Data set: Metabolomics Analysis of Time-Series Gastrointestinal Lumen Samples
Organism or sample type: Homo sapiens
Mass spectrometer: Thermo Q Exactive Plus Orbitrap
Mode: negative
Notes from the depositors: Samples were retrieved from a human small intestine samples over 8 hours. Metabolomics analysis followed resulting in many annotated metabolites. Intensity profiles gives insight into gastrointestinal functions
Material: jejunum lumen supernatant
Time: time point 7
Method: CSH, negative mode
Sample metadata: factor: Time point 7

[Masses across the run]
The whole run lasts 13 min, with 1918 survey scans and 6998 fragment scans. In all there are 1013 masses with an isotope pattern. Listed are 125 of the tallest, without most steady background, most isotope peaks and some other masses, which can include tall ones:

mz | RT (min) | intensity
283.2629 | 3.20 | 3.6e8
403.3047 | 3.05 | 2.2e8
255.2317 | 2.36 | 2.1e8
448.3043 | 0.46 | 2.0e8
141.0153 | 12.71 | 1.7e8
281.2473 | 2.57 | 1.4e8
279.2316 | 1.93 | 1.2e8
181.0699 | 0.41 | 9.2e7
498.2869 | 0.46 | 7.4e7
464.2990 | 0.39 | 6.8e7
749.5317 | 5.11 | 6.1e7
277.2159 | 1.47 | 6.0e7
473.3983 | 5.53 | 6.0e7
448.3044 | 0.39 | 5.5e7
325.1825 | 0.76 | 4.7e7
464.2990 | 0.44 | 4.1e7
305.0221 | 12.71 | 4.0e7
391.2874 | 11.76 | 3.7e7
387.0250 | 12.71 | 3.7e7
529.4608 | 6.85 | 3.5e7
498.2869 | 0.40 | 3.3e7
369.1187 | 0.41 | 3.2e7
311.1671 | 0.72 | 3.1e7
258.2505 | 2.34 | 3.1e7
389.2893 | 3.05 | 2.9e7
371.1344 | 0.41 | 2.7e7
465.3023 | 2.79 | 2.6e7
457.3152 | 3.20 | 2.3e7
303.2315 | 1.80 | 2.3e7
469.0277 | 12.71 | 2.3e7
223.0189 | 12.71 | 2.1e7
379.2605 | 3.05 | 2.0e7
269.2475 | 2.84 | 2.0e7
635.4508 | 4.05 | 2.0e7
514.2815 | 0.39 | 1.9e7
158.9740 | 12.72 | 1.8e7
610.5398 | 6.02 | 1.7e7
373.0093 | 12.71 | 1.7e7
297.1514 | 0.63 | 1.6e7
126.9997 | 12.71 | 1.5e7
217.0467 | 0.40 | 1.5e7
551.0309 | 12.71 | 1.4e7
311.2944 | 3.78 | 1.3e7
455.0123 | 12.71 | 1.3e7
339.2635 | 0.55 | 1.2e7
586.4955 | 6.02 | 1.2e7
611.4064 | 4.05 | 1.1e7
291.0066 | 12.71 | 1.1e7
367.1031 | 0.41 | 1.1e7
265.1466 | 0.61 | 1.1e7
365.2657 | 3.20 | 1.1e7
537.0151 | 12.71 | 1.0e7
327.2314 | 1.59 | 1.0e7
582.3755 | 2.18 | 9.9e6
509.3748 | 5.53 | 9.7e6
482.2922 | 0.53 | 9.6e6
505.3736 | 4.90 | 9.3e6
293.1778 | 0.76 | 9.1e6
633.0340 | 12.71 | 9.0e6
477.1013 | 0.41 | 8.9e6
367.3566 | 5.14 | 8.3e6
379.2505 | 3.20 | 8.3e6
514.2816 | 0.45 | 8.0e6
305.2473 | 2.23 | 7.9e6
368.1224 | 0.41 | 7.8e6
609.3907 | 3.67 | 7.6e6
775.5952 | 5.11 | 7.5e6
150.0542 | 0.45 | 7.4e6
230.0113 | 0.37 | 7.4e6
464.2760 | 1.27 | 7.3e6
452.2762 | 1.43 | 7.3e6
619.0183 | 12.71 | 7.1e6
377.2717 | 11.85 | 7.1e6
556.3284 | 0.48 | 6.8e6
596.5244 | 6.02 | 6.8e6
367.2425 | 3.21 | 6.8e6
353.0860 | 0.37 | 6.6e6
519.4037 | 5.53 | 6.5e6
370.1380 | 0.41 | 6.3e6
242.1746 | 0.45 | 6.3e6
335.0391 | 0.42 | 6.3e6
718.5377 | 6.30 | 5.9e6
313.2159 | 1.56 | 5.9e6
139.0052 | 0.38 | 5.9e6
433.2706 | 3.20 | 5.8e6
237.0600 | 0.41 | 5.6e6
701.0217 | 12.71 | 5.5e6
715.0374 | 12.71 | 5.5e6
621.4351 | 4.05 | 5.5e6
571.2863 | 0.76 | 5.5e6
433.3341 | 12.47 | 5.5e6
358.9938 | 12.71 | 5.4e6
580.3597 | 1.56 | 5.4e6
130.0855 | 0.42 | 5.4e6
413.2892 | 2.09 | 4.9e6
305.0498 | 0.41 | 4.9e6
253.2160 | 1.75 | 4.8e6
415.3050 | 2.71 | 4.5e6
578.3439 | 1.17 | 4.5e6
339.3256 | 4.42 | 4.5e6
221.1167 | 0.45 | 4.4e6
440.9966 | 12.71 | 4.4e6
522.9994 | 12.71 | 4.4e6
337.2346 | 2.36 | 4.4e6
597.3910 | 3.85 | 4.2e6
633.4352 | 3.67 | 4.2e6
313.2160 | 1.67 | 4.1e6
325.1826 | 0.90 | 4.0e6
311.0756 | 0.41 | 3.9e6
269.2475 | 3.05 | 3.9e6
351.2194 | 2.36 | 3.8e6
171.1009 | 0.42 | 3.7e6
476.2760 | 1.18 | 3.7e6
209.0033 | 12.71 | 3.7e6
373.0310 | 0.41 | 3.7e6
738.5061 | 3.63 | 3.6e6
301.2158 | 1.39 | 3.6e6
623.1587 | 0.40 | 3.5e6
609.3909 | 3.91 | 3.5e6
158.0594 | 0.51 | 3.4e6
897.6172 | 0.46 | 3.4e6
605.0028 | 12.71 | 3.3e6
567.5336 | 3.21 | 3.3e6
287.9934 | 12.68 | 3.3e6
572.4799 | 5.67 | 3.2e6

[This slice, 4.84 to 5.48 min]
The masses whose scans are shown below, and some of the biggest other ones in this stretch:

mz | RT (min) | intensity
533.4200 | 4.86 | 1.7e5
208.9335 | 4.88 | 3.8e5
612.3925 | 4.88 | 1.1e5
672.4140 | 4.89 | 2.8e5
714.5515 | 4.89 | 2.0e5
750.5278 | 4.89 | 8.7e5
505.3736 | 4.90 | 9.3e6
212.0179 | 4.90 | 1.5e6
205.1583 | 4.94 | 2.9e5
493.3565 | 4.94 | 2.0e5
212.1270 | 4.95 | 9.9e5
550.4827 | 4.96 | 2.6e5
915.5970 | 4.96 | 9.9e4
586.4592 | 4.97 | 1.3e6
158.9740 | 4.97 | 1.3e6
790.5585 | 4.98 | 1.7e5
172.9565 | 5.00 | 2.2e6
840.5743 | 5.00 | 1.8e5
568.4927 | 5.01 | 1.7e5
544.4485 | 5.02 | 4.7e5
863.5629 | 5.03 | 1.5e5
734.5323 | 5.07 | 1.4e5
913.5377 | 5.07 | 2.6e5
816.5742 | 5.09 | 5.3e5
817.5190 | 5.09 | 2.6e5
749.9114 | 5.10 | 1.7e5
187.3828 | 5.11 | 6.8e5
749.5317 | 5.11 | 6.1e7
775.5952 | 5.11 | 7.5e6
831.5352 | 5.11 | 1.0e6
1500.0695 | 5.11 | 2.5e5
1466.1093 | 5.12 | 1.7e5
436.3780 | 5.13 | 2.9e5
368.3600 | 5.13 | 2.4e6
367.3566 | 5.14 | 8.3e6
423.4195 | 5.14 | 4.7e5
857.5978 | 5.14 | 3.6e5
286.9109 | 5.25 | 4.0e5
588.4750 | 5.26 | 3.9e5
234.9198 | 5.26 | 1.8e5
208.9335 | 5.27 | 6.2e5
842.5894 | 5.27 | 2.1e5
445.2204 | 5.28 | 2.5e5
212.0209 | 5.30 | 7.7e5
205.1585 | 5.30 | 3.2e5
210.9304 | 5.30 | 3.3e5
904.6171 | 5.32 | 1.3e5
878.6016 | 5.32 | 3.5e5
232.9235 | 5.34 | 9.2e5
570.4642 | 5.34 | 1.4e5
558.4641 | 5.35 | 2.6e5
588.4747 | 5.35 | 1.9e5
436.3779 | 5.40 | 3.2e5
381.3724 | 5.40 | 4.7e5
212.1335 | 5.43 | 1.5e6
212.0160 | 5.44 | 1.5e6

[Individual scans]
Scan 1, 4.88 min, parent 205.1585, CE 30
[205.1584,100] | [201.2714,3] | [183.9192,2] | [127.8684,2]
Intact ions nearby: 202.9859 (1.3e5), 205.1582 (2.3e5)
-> Tentative composition C14H21O-. This scan alone may not settle the call.

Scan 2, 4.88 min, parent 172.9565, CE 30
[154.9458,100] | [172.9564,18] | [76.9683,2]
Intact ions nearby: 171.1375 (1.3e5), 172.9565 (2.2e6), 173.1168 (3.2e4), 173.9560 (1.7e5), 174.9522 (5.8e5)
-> Tentative composition C7H3Cl2O-. Possibly formed in the source.

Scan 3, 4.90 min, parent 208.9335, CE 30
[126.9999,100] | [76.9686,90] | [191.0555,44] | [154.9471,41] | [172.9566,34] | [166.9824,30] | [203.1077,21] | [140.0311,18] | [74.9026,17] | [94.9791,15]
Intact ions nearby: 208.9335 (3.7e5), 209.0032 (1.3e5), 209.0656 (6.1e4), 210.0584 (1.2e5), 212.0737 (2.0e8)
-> Tentative composition C7H4Cl3O-. This scan alone may not settle the call. Some main peaks are unassigned, so the spectrum may be mixed.

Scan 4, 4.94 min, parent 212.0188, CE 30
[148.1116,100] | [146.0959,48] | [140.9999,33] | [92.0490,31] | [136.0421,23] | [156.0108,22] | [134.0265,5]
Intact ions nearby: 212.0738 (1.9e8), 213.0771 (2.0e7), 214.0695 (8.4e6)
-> No formula scored well. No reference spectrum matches. The spectrum may be mixed.

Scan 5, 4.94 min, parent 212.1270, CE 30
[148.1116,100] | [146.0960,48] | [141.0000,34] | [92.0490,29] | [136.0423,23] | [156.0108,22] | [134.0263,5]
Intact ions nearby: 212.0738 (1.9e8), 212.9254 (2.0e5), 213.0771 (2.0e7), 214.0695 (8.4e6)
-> Precursor loses CH2O2 + H2O to 148.1116. No formula scored well. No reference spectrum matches. The spectrum may be mixed.

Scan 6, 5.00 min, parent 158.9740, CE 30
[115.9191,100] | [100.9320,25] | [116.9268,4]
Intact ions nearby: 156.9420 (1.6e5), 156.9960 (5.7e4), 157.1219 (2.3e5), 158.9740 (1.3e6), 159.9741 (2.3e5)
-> Reads as inorganic or metal-containing ion.

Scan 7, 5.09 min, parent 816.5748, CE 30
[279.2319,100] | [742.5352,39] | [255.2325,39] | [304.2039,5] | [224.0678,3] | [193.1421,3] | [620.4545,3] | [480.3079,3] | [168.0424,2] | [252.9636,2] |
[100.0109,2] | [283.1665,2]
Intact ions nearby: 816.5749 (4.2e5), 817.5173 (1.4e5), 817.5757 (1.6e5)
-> Lipid: PC 16:0_18:2 (C42H80NO8P, [M+CH3COO]-).
Peak formulas, by exact mass:
255.2325 = C16H31O2-
279.2319 = C18H31O2-
742.5352 = C41H77NO8P-

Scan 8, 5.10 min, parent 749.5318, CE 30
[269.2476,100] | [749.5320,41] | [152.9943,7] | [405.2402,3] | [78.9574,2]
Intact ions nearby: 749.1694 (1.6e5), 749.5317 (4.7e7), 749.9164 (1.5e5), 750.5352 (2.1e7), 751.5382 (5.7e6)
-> [M-H]- of PG 17:0_17:0, C40H79O10P (rule-based lipid annotation).
Peak formulas, by exact mass:
152.9943 = C3H6O5P-
269.2476 = C17H33O2-
749.5320 = precursor

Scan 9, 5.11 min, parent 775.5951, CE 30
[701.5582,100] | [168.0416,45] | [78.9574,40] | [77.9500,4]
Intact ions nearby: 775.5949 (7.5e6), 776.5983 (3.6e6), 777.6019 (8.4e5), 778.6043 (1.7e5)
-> Likely formula C40H81N2O6P ([M+CH3COO]-, ion C42H84N2O8P-).
Peak formulas, by exact mass:
168.0416 = C4H11NO4P-
701.5582 = C39H78N2O6P-

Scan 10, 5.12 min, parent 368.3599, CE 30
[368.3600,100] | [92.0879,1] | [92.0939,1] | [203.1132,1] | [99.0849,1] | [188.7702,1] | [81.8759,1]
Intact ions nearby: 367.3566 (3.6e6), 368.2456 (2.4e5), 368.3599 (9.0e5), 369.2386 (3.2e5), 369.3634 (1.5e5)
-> Tentative composition C24H47O2-. The selected precursor is its M+1 isotope peak.

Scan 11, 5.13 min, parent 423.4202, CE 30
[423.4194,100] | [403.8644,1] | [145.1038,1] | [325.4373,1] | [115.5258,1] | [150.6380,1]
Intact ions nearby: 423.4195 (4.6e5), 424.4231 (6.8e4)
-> Ion formula C28H55O2-; adduct and structure open. This scan alone may not settle the call.

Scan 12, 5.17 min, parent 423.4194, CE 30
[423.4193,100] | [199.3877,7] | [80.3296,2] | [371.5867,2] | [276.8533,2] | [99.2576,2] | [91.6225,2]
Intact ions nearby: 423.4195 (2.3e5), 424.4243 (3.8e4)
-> Tentative composition C28H55O2-. This scan alone may not settle the call.

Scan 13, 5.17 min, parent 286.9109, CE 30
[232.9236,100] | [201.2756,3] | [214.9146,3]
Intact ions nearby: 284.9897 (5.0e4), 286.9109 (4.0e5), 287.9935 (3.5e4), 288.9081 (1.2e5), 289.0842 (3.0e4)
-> Reads as inorganic or metal-containing ion. This scan alone may not settle the call.

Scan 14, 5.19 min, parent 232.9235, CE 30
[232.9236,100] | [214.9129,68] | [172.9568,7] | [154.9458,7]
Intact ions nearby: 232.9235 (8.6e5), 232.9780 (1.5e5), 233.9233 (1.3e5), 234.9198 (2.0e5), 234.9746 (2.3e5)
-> Reads as inorganic or metal-containing ion.

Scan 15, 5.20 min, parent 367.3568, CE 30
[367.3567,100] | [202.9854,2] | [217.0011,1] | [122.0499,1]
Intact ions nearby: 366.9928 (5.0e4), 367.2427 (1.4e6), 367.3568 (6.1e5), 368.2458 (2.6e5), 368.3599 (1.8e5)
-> Tentative composition C24H47O2-. The spectrum may be mixed.

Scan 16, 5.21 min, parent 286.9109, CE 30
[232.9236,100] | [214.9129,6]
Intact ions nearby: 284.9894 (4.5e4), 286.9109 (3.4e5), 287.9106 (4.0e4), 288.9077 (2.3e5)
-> Reads as inorganic or metal-containing ion. This scan alone may not settle the call.

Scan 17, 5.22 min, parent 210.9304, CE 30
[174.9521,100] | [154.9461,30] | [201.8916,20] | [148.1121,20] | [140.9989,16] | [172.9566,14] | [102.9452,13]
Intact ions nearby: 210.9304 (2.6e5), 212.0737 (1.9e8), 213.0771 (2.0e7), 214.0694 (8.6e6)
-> Reads as inorganic or metal-containing ion.

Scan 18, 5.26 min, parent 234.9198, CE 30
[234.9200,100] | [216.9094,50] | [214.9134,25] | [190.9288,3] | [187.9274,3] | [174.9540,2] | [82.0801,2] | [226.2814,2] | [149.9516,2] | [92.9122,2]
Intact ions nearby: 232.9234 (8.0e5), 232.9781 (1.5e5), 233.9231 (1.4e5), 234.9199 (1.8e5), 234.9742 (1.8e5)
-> Reads as inorganic or metal-containing ion. This scan alone may not settle the call. The spectrum may be mixed.

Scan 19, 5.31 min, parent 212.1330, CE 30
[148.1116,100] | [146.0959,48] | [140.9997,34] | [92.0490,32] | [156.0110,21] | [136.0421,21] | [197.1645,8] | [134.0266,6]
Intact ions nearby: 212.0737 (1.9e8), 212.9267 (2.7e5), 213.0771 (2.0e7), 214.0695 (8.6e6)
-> No formula scored well. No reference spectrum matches. The spectrum may be mixed.

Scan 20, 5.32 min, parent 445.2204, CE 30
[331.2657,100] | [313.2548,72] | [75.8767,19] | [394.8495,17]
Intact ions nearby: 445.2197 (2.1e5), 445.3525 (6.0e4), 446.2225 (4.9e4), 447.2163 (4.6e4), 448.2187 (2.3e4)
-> Tentative composition C25H33O7-.

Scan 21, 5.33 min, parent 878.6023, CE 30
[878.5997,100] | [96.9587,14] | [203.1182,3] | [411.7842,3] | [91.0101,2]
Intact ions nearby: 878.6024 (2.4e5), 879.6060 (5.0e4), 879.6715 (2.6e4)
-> Likely formula C46H89NO12S ([M-H]-, ion C46H88NO12S-). Class: Sphingolipids.
Peak formulas, by exact mass:
96.9587 = HO4S-
878.5997 = precursor

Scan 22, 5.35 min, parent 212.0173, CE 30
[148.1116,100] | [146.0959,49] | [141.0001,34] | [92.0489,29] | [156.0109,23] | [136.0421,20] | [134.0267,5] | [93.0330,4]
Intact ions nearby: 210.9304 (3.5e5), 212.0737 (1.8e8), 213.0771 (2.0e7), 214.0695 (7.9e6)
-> No formula scored well. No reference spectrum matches. The spectrum may be mixed.

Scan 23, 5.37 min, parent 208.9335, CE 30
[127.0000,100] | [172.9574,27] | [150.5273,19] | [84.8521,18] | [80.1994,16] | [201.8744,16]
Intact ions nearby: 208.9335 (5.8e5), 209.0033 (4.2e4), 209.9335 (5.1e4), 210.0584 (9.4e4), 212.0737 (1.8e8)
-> Reads as inorganic or metal-containing ion. This scan alone may not settle the call.

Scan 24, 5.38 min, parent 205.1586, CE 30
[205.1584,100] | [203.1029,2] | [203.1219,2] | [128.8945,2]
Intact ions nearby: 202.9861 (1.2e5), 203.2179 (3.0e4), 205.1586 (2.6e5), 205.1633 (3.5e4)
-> Tentative composition C14H21O-.

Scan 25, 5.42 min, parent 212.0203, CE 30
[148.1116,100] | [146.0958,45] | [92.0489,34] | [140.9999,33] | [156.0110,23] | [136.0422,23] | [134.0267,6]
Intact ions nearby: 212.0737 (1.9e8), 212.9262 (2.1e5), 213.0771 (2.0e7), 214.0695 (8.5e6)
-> No formula scored well. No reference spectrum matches. The spectrum may be mixed.

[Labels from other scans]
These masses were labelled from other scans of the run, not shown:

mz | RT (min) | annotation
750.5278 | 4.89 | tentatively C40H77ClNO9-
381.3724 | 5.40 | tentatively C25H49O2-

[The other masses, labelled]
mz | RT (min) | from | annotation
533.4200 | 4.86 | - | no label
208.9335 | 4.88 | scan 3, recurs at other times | tentatively C7H4Cl3O- (the spectrum may be mixed) (perhaps background, or a peak's tail)
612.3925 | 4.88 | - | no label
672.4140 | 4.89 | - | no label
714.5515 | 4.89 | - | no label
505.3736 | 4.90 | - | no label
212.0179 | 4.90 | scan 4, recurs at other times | no label (perhaps background, or a peak's tail)
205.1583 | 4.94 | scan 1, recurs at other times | tentatively C14H21O- (perhaps background, or a peak's tail)
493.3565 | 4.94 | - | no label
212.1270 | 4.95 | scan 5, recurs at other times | no label (perhaps background, or a peak's tail)
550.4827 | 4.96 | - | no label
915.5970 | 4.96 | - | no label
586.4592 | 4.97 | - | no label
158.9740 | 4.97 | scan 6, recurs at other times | probably an inorganic or metal-containing ion (perhaps background, or a peak's tail)
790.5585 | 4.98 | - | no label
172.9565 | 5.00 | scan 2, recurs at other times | tentatively C7H3Cl2O- (perhaps background, or a peak's tail)
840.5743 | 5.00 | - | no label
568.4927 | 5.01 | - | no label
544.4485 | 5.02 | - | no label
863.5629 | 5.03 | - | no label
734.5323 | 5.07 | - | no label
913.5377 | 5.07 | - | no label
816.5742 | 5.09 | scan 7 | PC 16:0_18:2, C42H80NO8P [M+CH3COO]-
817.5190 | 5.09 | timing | probably [M-H+HCOONa]- of the molecule that gives 749.5317 (PG 17:0_17:0 or its isomer BMP)
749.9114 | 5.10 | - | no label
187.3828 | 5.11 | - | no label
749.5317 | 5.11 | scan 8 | PG 17:0_17:0 or its isomer BMP, C40H79O10P [M-H]-
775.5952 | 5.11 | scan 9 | probably C40H81N2O6P [M+CH3COO]-
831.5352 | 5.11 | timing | probably [M-H+CH3COONa]- of the molecule that gives 749.5317 (PG 17:0_17:0 or its isomer BMP)
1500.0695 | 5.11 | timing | probably [2M-H]- of the molecule that gives 749.5317 (PG 17:0_17:0 or its isomer BMP)
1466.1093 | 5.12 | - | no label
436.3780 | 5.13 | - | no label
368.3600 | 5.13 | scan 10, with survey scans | probably an isotope peak of 367.3566
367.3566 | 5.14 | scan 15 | tentatively C24H47O2- (the spectrum may be mixed)
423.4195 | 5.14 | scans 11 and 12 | probably C28H55O2-
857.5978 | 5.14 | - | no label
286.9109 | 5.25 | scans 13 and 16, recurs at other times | probably an inorganic or metal-containing ion (perhaps background, or a peak's tail)
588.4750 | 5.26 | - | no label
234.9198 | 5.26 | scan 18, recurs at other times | probably an inorganic or metal-containing ion (perhaps background, or a peak's tail)
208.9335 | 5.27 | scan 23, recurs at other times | probably an inorganic or metal-containing ion (perhaps background, or a peak's tail)
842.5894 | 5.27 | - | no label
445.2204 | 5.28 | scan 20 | tentatively C25H33O7-
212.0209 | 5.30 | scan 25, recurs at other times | no label (perhaps background, or a peak's tail)
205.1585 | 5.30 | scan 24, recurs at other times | tentatively C14H21O- (perhaps background, or a peak's tail)
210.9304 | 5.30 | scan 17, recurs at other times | probably an inorganic or metal-containing ion (perhaps background, or a peak's tail)
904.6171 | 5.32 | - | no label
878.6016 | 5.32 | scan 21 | probably C46H89NO12S [M-H]-
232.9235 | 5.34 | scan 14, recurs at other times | probably an inorganic or metal-containing ion (perhaps background, or a peak's tail)
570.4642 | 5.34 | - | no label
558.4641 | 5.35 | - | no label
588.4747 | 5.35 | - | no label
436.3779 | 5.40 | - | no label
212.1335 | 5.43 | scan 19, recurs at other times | no label (perhaps background, or a peak's tail)
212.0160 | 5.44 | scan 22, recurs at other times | no label (perhaps background, or a peak's tail)

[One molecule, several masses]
- At 5.11 min, 4 masses probably come from one molecule, PG 17:0_17:0 or its isomer BMP (C40H79O10P): 749.5317 [M-H]-, 817.5190 [M-H+HCOONa]-, 831.5352 [M-H+CH3COONa]- and 1500.0695 [2M-H]-.